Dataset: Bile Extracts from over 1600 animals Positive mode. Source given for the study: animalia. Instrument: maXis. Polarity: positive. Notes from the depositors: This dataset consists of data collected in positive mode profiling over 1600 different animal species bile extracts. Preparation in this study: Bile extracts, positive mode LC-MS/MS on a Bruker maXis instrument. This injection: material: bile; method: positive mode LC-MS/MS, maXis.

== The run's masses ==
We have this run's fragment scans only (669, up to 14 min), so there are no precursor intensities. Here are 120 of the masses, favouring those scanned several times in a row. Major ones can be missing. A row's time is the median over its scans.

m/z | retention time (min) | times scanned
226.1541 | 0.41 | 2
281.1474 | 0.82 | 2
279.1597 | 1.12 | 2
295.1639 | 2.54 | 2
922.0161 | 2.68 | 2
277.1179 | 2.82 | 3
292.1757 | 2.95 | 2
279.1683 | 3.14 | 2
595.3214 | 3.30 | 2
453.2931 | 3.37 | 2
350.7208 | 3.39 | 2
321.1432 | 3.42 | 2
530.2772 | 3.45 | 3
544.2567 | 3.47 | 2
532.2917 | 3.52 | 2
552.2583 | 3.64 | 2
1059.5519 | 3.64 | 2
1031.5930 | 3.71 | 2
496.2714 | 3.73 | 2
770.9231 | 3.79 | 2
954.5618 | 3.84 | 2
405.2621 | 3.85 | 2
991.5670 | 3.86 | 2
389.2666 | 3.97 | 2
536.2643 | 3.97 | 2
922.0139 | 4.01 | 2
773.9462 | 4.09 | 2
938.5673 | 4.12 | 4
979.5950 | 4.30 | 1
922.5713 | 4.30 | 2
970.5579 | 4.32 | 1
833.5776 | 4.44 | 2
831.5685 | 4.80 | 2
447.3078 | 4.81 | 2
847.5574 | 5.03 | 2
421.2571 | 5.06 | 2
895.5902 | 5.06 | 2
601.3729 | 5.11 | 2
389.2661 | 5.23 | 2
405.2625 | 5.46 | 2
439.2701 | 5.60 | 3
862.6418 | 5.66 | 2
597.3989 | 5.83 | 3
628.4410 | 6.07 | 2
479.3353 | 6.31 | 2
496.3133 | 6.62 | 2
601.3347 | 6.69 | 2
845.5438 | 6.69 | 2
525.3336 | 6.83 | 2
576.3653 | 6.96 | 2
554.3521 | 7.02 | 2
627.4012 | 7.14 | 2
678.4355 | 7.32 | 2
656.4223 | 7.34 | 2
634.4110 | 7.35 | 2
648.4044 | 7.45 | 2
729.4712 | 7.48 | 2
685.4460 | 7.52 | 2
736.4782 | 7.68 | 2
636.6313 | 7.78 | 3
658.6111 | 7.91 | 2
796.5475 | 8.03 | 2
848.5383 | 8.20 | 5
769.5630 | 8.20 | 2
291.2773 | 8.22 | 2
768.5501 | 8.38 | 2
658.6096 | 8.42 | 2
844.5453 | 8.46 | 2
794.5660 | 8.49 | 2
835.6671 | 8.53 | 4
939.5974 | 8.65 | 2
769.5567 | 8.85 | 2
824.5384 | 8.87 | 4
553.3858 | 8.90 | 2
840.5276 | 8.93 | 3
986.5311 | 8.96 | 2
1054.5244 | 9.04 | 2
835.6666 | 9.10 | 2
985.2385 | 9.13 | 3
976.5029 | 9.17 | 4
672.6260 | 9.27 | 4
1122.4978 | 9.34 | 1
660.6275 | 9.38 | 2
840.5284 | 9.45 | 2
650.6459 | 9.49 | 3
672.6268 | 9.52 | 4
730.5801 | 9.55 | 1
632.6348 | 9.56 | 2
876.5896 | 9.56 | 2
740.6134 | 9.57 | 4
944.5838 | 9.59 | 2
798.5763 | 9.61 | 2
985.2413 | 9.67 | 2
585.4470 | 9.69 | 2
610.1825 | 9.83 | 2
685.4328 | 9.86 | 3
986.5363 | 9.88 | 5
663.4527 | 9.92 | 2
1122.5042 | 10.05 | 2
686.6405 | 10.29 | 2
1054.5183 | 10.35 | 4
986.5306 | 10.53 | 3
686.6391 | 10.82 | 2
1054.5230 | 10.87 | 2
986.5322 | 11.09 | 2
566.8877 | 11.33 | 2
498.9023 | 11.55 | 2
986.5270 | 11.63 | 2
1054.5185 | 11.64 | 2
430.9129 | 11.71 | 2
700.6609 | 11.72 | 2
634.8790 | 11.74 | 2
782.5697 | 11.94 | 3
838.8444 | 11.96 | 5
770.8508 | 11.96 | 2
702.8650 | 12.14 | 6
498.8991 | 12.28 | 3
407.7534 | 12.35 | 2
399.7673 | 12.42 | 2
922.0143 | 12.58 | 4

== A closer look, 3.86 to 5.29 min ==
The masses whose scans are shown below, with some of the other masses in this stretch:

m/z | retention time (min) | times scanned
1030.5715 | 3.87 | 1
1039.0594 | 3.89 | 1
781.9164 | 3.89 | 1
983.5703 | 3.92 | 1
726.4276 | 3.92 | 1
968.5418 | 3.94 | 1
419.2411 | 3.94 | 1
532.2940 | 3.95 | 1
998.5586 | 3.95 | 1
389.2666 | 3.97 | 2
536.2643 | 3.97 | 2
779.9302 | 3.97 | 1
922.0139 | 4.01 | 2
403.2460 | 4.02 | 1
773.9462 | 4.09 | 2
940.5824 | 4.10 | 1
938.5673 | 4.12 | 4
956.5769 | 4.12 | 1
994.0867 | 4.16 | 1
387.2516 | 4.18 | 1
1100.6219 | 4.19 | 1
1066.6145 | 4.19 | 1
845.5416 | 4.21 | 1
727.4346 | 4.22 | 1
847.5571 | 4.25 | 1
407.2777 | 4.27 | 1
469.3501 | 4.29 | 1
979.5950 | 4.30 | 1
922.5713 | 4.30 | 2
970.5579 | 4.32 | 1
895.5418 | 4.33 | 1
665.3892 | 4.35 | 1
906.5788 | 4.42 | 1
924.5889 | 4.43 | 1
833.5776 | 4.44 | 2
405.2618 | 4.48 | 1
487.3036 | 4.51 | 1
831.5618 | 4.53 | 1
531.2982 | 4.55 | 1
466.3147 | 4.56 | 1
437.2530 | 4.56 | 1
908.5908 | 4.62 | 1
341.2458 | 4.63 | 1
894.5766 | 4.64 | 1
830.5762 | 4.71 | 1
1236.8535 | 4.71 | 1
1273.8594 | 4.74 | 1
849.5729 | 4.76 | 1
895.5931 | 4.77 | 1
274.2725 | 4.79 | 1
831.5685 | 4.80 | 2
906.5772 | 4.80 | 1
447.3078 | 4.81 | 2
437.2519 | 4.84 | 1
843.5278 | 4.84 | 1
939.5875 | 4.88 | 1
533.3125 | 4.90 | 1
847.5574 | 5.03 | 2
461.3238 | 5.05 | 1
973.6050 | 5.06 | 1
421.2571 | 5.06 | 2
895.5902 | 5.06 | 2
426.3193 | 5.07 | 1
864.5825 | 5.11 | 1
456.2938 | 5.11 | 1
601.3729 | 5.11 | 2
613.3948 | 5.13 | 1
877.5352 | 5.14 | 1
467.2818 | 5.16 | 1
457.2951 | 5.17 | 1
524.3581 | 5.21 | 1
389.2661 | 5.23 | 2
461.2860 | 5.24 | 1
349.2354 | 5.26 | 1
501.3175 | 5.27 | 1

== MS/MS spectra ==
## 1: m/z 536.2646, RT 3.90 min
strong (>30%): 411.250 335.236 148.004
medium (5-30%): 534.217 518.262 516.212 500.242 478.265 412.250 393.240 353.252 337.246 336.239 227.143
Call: Composition C26H43NNaO7S+; not identified further. Class: Steroids and steroid derivatives.
Fragment ions: 478.265 C26H40NO5S+

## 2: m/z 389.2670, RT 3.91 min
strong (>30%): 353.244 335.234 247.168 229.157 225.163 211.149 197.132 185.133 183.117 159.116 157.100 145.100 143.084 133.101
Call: Ion C24H37O4+, likely [M+H-2H2O]+ of C24H40O6; structure open. Class: Steroids and steroid derivatives.
Possible structures (probability): 0.11 3beta,7alpha,12alpha-Trihydroxychol-5-en-24-oic Acid, CC(CCC(=O)O)C1CCC2C3C(O)C=C4CC(O)CCC4(C)C3CC(O)C12C as [M+H-H2O]+; 0.05 CC(CCC(=O)O)C1CCC2C3C(O)C(O)C4CC(O)CCC4(C)C3CC(O)C12C as [M+H-2H2O]+; 0.04 CC(CCC(=O)O)C1CCC2C3C(=O)C(O)C4CC(O)CCC4(C)C3CCC12C as [M+H-H2O]+; 0.80 something else
Fragment ions: 133.101 C10H13+; 143.084 C11H11+; 145.100 C11H13+; 157.100 C12H13+; 159.116 C12H15+; 183.117 C14H15+; 185.133 C14H17+; 197.132 C15H17+; 211.149 C16H19+; 225.163 C17H21+; 229.157 C16H21O+; 247.168 C16H23O2+; 335.234 C24H31O+ (3 H2O lost); 353.244 C24H33O2+ (2 H2O lost)

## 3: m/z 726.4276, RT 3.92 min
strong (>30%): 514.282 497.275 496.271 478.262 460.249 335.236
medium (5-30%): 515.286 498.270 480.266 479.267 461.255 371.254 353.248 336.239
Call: Candidate ion formulas, none certain: C38H65NO10P+, score 0.13.

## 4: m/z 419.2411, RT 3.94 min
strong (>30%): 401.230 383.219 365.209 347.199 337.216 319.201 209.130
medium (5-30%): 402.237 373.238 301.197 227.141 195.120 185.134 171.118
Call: Ion C24H35O6+, likely [M+H]+ of C24H34O6; structure open. Class: Steroids and steroid derivatives.
Fragment ions: 171.118 C13H15+; 185.134 C14H17+; 195.120 C8H19O5+; 209.130 C16H17+; 227.141 C16H19O+; 301.197 C23H25+; 337.216 C23H29O2+; 347.199 C24H27O2+; 365.209 C24H29O3+ (3 H2O lost); 373.238 C23H33O4+ (CH2O2 lost); 383.219 C24H31O4+ (2 H2O lost); 401.230 C24H33O5+ (H2O lost)

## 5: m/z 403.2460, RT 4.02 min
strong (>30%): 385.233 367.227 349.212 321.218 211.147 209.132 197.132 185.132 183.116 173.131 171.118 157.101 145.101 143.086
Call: Level 3: C24H34O5 | [M+H]+ | Dehydrocholic acid or isomer | CC(CCC(=O)O)C1CCC2C3C(=O)CC4CC(=O)CCC4(C)C3CC(=O)C12C. Class: Lipids and lipid-like molecules > Steroids and steroid derivatives.
Fragment ions: 143.086 C11H11+; 145.101 C11H13+; 157.101 C12H13+; 171.118 C13H15+; 183.116 C14H15+; 185.132 C14H17+; 197.132 C15H17+; 209.132 C16H17+; 211.147 C16H19+; 321.218 C23H29O+; 349.212 C24H29O2+ (3 H2O lost); 367.227 C24H31O3+ (2 H2O lost)

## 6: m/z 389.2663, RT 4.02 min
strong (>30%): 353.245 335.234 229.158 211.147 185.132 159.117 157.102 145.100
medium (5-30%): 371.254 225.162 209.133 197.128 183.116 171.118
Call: 3alpha,6beta,7beta,12alpha-Tetrahydroxy-5beta-cholan-24-oic Acid, C24H40O6, [M+H-2H2O]+, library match (level 2). SMILES CC(CCC(=O)O)C1CCC2C3C(O)C(O)C4CC(O)CCC4(C)C3CC(O)C12C Ambiguous: 1beta-Hydroxycholic acid (CC(CCC(=O)O)C1CCC2C3C(O)CC4CC(O)CC(O)C4(C)C3CC(O)C12C) fits too. Compound class: Lipids and lipid-like molecules / Steroids and steroid derivatives.
Fragment ions: 145.100 C11H13+; 157.102 C12H13+; 159.117 C12H15+; 171.118 C13H15+; 183.116 C14H15+; 185.132 C14H17+; 209.133 C16H17+; 211.147 C16H19+; 225.162 C17H21+; 229.158 C16H21O+; 335.234 C24H31O+ (3 H2O lost); 353.245 C24H33O2+ (2 H2O lost); 371.254 C24H35O3+ (H2O lost)

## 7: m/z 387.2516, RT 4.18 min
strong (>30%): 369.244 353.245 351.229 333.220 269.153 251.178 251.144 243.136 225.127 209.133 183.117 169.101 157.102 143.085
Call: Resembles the [M+H-2H2O]+ spectrum of 1beta-Hydroxycholic acid (CC(CCC(=O)O)C1CCC2C3C(O)CC4CC(O)CC(O)C4(C)C3CC(O)C12C, m/z 389.2686); the precursor differs by -H2. Ion formula C24H35O4+. The formula is firmer than the structure.
Fragment ions: 143.085 C11H11+; 157.102 C12H13+; 169.101 C13H13+; 183.117 C14H15+; 209.133 C16H17+; 225.127 C16H17O+; 243.136 C16H19O2+; 251.178 C19H23+; 269.153 C18H21O2+; 333.220 C24H29O+ (3 H2O lost); 351.229 C24H31O2+ (2 H2O lost); 369.244 C24H33O3+ (H2O lost)

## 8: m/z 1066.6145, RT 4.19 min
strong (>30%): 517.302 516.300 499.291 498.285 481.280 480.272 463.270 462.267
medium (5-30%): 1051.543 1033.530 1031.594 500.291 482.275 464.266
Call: Tentative composition C54H97O16S2+. What was isolated is the M+1 isotope of that ion.

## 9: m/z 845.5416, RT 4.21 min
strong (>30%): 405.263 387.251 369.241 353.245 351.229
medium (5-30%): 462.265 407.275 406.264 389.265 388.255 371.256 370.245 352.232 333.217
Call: Composition C48H77O12+; not identified further.
Fragment ions: 351.229 C24H31O2+; 353.245 C24H33O2+; 369.241 C24H33O3+; 371.256 C24H35O3+; 387.251 C24H35O4+; 389.265 C24H37O4+; 405.263 C24H37O5+

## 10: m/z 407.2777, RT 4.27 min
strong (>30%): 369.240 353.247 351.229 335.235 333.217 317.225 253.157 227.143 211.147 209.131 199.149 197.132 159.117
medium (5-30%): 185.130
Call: Composition C24H39O5+; not identified further. Class: Steroids and steroid derivatives.
Fragment ions: 159.117 C12H15+; 185.130 C14H17+; 197.132 C15H17+; 199.149 C15H19+; 209.131 C16H17+; 211.147 C16H19+; 317.225 C24H29+; 335.235 C24H31O+; 353.247 C24H33O2+ (3 H2O lost)

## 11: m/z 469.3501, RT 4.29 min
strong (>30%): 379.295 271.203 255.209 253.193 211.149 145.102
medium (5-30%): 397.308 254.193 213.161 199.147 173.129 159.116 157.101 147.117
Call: Ion C27H49O6+, likely [M+H]+ of C27H48O6; structure open. Class: Steroids and steroid derivatives.
Possible structures for C27H48O6 [M+H]+ (probability): 0.09 CC(C(O)CCC(C)(O)CO)C1CCC2C3C(O)CC4CC(O)CCC4(C)C3CC(O)C12C (in silico); 0.04 CC(C(O)CCC(CO)CO)C1CCC2C3C(O)CC4CC(O)CCC4(C)C3CC(O)C12C (in silico); 0.87 something else
Fragment ions: 145.102 C11H13+; 147.117 C11H15+; 157.101 C12H13+; 159.116 C12H15+; 199.147 C15H19+; 211.149 C16H19+; 213.161 C16H21+; 253.193 C19H25+; 255.209 C19H27+; 379.295 C27H39O+; 397.308 C27H41O2+

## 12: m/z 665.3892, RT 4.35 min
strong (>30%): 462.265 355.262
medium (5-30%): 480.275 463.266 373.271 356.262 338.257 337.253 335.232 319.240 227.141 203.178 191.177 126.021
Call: Tentative composition C36H57O11+.
Fragment ions: 203.178 C15H23+; 227.141 C16H19O+; 319.240 C24H31+; 335.232 C24H31O+; 337.253 C24H33O+; 355.262 C24H35O2+; 373.271 C24H37O3+

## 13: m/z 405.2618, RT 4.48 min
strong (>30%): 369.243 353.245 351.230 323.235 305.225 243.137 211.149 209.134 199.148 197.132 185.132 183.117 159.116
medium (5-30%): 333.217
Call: Composition C24H37O5+; not identified further. Class: Steroids and steroid derivatives.
Fragment ions: 159.116 C12H15+; 183.117 C14H15+; 185.132 C14H17+; 197.132 C15H17+; 199.148 C15H19+; 209.134 C16H17+; 211.149 C16H19+; 243.137 C16H19O2+; 305.225 C23H29+; 323.235 C23H31O+; 351.230 C24H31O2+ (3 H2O lost); 369.243 C24H33O3+ (2 H2O lost)

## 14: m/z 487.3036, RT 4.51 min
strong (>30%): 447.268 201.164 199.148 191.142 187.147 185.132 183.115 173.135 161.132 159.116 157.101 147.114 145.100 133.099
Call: Composition C29H43O6+; not identified further.
Fragment ions: 133.099 C10H13+; 145.100 C11H13+; 157.101 C12H13+; 159.116 C12H15+; 161.132 C12H17+; 183.115 C14H15+; 185.132 C14H17+; 187.147 C14H19+; 191.142 C13H19O+; 199.148 C15H19+; 201.164 C15H21+

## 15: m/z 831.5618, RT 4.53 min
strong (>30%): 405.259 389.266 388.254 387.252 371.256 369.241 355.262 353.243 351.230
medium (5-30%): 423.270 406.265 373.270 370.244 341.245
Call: Tentative composition C48H79O11+.
Fragment ions: 341.245 C23H33O2+; 351.230 C24H31O2+; 353.243 C24H33O2+; 355.262 C24H35O2+; 369.241 C24H33O3+; 371.256 C24H35O3+; 373.270 C24H37O3+; 387.252 C24H35O4+; 389.266 C24H37O4+

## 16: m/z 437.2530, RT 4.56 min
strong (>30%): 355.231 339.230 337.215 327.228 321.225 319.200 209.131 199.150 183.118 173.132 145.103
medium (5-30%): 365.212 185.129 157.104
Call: Tentative composition C24H37O7+.
Fragment ions: 173.132 C13H17+; 183.118 C14H15+; 199.150 C15H19+; 209.131 C16H17+; 321.225 C16H33O6+; 327.228 C22H31O2+; 337.215 C23H29O2+; 339.230 C23H31O2+; 365.212 C24H29O3+

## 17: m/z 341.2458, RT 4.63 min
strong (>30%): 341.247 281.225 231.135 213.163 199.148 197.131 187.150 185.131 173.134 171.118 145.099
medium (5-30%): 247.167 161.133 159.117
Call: Ion C23H33O2+, likely [M+H-2H2O]+ of C23H36O4; structure open. Class: Steroids and steroid derivatives.
Possible structures for C23H36O4 [M+H-2H2O]+ (probability): 0.08 CC(CC(=O)O)C1CCC2C3C=CC4CC(O)CCC4(C)C3CC(O)C12C; 0.03 CC(CC(=O)O)C1C=CC2C3C(O)CC4CC(O)CCC4(C)C3CCC12C (in silico); 0.89 something else
Fragment ions: 159.117 C12H15+; 161.133 C12H17+; 171.118 C13H15+; 173.134 C13H17+; 185.131 C14H17+; 197.131 C15H17+; 199.148 C15H19+; 213.163 C16H21+; 231.135 C15H19O2+; 247.167 C16H23O2+ (C7H10 lost); 281.225 C21H29+ (C2H4O2 lost); 341.247 C23H33O2+ precursor

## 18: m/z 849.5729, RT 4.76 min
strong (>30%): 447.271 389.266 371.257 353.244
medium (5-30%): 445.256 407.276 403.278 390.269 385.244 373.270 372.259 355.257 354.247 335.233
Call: Composition C48H81O12+; not identified further. Class: Steroids and steroid derivatives.
Fragment ions: 335.233 C24H31O+; 353.244 C24H33O2+; 371.257 C24H35O3+; 373.270 C24H37O3+; 385.244 C17H37O9+; 389.266 C24H37O4+

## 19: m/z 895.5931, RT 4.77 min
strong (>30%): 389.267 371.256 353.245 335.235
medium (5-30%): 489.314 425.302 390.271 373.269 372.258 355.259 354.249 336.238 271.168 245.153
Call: Tentative composition C52H83N2O10+. This scan alone may not settle the call.
Possible structures for C26H41NO5 [2M+H]+ (probability): 0.14 7-oxo-glycolithocholate, CC(CCC(=O)NCC(=O)O)C1CCC2C3C(=O)CC4CC(O)CCC4(C)C3CCC12C; 0.86 something else
Fragment ions: 245.153 C16H21O2+

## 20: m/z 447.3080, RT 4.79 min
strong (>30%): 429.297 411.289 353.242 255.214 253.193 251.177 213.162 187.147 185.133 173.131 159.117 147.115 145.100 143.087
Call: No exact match. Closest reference: Anhydroscymnol, CC(CCC1OCC1CO)C1CCC2C3C(O)CC4CC(O)CCC4(C)C3CC(O)C12C ([M+H-2H2O]+ 415.3207), shifted by +31.9898 (+O2). That gives C27H43O5+. Likely change: two more oxygens. Treat the relationship as a lead only.
Fragment ions: 143.087 C11H11+; 145.100 C11H13+; 147.115 C11H15+; 159.117 C12H15+; 173.131 C13H17+; 185.133 C14H17+; 187.147 C14H19+; 213.162 C16H21+; 253.193 C19H25+; 411.289 C27H39O3+ (2 H2O lost); 429.297 C27H41O4+ (H2O lost)

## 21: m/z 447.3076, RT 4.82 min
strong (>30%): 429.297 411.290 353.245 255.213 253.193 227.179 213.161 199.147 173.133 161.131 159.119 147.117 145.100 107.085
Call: Tentative composition C27H43O5+. Class: Steroids and steroid derivatives.
Fragment ions: 107.085 C8H11+; 145.100 C11H13+; 147.117 C11H15+; 161.131 C12H17+; 173.133 C13H17+; 199.147 C15H19+; 227.179 C17H23+; 253.193 C19H25+; 255.213 C19H27+; 353.245 C24H33O2+; 411.290 C27H39O3+ (2 H2O lost); 429.297 C27H41O4+ (H2O lost)

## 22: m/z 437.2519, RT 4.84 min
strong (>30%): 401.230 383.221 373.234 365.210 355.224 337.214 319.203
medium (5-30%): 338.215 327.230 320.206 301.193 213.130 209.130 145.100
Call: Tentative composition C24H37O7+.
Fragment ions: 145.100 C11H13+; 209.130 C16H17+; 301.193 C23H25+; 319.203 C23H27O+; 327.230 C22H31O2+; 337.214 C23H29O2+; 355.224 C23H31O3+; 365.210 C24H29O3+; 373.234 C23H33O4+ (CH2O2 + H2O lost); 383.221 C24H31O4+ (3 H2O lost); 401.230 C24H33O5+ (2 H2O lost)

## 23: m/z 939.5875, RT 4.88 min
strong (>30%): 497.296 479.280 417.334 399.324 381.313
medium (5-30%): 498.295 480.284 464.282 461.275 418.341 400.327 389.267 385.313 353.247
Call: Tentative composition C50H87N2O10S2+. This ion alone may not settle the call.

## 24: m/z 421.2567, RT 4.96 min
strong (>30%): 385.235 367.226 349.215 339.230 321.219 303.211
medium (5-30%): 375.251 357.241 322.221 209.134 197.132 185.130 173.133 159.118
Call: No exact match. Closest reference: 1beta-Hydroxycholic acid, CC(CCC(=O)O)C1CCC2C3C(O)CC4CC(O)CC(O)C4(C)C3CC(O)C12C ([M+H-H2O]+ 407.2792), shifted by +13.9793 (+O -H2). That gives C24H37O6+. The scaffold is a hypothesis.
Fragment ions: 159.118 C12H15+; 173.133 C13H17+; 185.130 C14H17+; 197.132 C15H17+; 209.134 C16H17+; 321.219 C23H29O+; 339.230 C23H31O2+; 349.215 C24H29O2+; 367.226 C24H31O3+ (3 H2O lost); 385.235 C24H33O4+ (2 H2O lost)

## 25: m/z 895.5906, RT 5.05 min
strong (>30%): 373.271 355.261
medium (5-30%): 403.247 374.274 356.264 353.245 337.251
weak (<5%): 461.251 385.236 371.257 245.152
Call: Tentative composition C52H83N2O10+. This ion alone may not settle the call.
Fragment ions: 245.152 C16H21O2+

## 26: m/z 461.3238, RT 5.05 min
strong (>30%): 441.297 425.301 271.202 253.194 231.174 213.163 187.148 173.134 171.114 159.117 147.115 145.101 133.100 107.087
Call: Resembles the [M+H-H2O]+ spectrum of Anhydroscymnol (CC(CCC1OCC1CO)C1CCC2C3C(O)CC4CC(O)CCC4(C)C3CC(O)C12C, m/z 433.3312); the precursor differs by +CO. That gives C28H45O5+. The scaffold is a hypothesis.
Fragment ions: 107.087 C8H11+; 133.100 C10H13+; 145.101 C11H13+; 147.115 C11H15+; 159.117 C12H15+; 173.134 C13H17+; 187.148 C14H19+; 213.163 C16H21+; 253.194 C19H25+; 425.301 C28H41O3+ (2 H2O lost)

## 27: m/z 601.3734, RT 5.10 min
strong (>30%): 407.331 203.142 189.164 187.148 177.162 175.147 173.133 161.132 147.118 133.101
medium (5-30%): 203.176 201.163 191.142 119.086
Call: Tentative composition C32H54N2NaO7+. This scan alone may not settle the call.
Possible structures for C32H54N2O7 [M+Na]+ (probability): 0.11 CC(CCC(=O)NCCCC(=O)NCCCC(=O)O)C1CCC2C3C(O)CC4CC(O)CCC4(C)C3CC(O)C12C; 0.04 CC(=O)NCCCCC(NC(=O)CCC(C)C1CCC2C3C(O)CC4CC(O)CCC4(C)C3CC(O)C12C)C(=O)O (in silico); 0.03 CCC(C)C(NC(=O)CNC(=O)CCC(C)C1CCC2C3C(O)CC4CC(O)CCC4(C)C3CC(O)C12C)C(=O)O (in silico); 0.82 something else
Fragment ions: 119.086 C9H11+; 133.101 C10H13+; 147.118 C11H15+; 161.132 C12H17+; 173.133 C13H17+; 189.164 C14H21+

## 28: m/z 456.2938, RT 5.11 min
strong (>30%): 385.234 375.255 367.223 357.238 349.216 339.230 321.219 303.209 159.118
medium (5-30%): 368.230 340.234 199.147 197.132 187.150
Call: Tentative composition C24H42NO7+. Class: Steroids and steroid derivatives.
Possible structures for C24H38O7 [M+NH4]+ (probability): 0.13 CC(CCC(=O)O)C1CCC2C3C(CC(=O)C12C)C1(C)CCC(O)(O)CC1CC3(O)O; 0.08 CC(CCC(=O)O)C1CCC2C3C(O)C(=O)C4CC(O)(O)CCC4(C)C3CC(O)C12C; 0.79 something else
Fragment ions: 159.118 C12H15+; 187.150 C14H19+; 197.132 C15H17+; 199.147 C15H19+; 321.219 C23H29O+; 339.230 C23H31O2+; 357.238 C23H33O3+; 367.223 C24H31O3+; 375.255 C23H35O4+; 385.234 C24H33O4+

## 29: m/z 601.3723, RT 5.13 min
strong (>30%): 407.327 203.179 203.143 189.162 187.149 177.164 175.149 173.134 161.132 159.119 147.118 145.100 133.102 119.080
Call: Formula only (level 4): C35H52O8, [M+H]+.
Fragment ions: 133.102 C10H13+; 145.100 C11H13+; 147.118 C11H15+; 161.132 C12H17+; 173.134 C13H17+; 175.149 C13H19+; 177.164 C13H21+; 187.149 C14H19+; 189.162 C14H21+; 203.143 C14H19O+; 203.179 C15H23+; 407.327 C29H43O+

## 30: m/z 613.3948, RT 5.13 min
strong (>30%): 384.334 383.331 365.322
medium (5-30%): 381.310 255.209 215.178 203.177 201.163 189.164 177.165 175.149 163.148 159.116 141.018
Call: Ion C33H57O10+, likely [M+H]+ of C33H56O10; structure open. Class: Steroids and steroid derivatives.
Fragment ions: 141.018 C6H5O4+; 159.116 C12H15+; 163.148 C12H19+; 175.149 C13H19+; 177.165 C13H21+; 189.164 C14H21+; 201.163 C15H21+; 203.177 C15H23+; 215.178 C16H23+; 255.209 C19H27+; 383.331 C27H43O+

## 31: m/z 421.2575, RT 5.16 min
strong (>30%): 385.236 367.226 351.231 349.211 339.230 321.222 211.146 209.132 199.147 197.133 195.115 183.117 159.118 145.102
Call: Ion C24H37O6+, likely [M+H]+ of C24H36O6; structure open. Class: Steroids and steroid derivatives.
Fragment ions: 145.102 C11H13+; 159.118 C12H15+; 183.117 C14H15+; 195.115 C15H15+; 197.133 C15H17+; 199.147 C15H19+; 209.132 C16H17+; 211.146 C16H19+; 321.222 C23H29O+; 339.230 C23H31O2+; 367.226 C24H31O3+ (3 H2O lost); 385.236 C24H33O4+ (2 H2O lost)

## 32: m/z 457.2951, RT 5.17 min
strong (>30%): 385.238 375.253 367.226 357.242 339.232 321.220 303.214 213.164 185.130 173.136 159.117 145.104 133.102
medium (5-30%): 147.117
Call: Composition C28H41O5+; not identified further. Class: Steroids and steroid derivatives.
Fragment ions: 133.102 C10H13+; 147.117 C11H15+; 159.117 C12H15+; 185.130 C14H17+; 213.164 C16H21+; 303.214 C16H31O5+; 321.220 C23H29O+; 339.232 C23H31O2+; 357.242 C23H33O3+; 367.226 C24H31O3+ (C4H10O2 lost); 375.253 C23H35O4+ (C5H6O lost); 385.238 C24H33O4+ (C4H8O lost)

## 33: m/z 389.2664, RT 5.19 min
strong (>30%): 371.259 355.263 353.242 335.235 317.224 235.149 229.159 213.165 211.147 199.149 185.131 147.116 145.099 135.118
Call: Composition C24H37O4+; not identified further. Class: Steroids and steroid derivatives.
Fragment ions: 135.118 C10H15+; 145.099 C11H13+; 147.116 C11H15+; 185.131 C14H17+; 199.149 C15H19+; 211.147 C16H19+; 213.165 C16H21+; 229.159 C16H21O+; 317.224 C24H29+; 335.235 C24H31O+ (3 H2O lost); 371.259 C24H35O3+ (H2O lost)

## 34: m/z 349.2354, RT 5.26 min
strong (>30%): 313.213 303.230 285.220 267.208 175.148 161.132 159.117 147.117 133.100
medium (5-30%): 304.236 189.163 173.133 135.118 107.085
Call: Level 3: related to the [M+H]+ ion of a known compound, C=CC1(C)CC(O)C2(CCC3C(C)(C(=O)O)CCCC3(C)C2=O)C1, with +CH2 (+14.0157 Da). So [M+H]+ of C21H32O4. The link is tentative.
Fragment ions: 107.085 C8H11+; 133.100 C10H13+; 135.118 C10H15+; 147.117 C11H15+; 159.117 C12H15+; 161.132 C12H17+; 173.133 C13H17+; 175.148 C13H19+; 267.208 C20H27+; 285.220 C20H29O+ (CH2O2 + H2O lost); 303.230 C20H31O2+ (CH2O2 lost); 313.213 C21H29O2+ (2 H2O lost)

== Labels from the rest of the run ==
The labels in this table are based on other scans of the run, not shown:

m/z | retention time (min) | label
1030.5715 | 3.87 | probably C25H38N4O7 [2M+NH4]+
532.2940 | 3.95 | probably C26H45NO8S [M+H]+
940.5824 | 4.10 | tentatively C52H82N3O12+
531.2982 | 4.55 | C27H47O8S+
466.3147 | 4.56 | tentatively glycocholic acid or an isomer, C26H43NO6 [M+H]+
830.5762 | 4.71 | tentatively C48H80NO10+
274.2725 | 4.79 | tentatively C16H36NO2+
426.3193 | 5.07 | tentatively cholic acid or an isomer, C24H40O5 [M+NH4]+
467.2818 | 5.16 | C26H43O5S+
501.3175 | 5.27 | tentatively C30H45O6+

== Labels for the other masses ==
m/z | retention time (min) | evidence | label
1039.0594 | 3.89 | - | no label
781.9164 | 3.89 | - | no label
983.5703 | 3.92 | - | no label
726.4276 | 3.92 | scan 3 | no label
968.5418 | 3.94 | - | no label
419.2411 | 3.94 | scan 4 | probably C24H34O6 [M+H]+
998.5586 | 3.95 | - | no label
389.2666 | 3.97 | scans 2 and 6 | putatively 3alpha,6beta,7beta,12alpha-Tetrahydroxy-5beta-cholan-24-oic Acid or an isomer, C24H40O6 [M+H-2H2O]+
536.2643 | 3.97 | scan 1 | C26H43NNaO7S+
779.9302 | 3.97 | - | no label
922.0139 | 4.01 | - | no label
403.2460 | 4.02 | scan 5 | tentatively Dehydrocholic acid or an isomer, C24H34O5 [M+H]+
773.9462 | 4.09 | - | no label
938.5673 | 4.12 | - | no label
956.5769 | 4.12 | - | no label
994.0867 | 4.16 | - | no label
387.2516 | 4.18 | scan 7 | C24H35O4+
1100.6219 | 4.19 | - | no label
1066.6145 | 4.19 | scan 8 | perhaps an isotope peak of C54H97O16S2+
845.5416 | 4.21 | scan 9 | C48H77O12+
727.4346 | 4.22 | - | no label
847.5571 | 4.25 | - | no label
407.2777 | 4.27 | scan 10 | C24H39O5+
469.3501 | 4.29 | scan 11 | probably C27H48O6 [M+H]+
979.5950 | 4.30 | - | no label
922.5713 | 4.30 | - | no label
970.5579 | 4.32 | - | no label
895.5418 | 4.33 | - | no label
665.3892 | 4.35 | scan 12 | tentatively C36H57O11+
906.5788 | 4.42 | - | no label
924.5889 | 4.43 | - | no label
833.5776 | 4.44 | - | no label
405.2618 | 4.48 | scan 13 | C24H37O5+
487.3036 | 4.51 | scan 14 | C29H43O6+
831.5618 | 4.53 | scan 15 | tentatively C48H79O11+
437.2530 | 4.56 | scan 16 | tentatively C24H37O7+
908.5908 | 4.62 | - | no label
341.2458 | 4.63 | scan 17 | probably C23H36O4 [M+H-2H2O]+
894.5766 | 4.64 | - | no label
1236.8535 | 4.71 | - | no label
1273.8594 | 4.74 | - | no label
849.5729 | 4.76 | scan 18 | C48H81O12+
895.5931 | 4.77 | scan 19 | tentatively C52H83N2O10+
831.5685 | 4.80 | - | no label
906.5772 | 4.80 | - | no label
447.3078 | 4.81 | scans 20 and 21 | C27H43O5+
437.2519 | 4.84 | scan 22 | tentatively C24H37O7+
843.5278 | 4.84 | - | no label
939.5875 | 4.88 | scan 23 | tentatively C50H87N2O10S2+
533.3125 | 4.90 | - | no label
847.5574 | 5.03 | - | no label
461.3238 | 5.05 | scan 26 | C28H45O5+
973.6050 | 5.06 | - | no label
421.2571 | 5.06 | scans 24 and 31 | probably C24H36O6 [M+H]+
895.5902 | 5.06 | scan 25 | tentatively C52H83N2O10+
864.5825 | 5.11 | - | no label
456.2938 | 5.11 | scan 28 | tentatively C24H42NO7+
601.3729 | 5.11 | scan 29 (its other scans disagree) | probably C35H52O8 [M+H]+
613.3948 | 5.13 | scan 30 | probably C33H56O10 [M+H]+
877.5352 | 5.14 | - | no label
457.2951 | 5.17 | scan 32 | C28H41O5+
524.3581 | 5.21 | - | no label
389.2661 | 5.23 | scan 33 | C24H37O4+
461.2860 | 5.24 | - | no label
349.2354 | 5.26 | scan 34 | probably C21H32O4 [M+H]+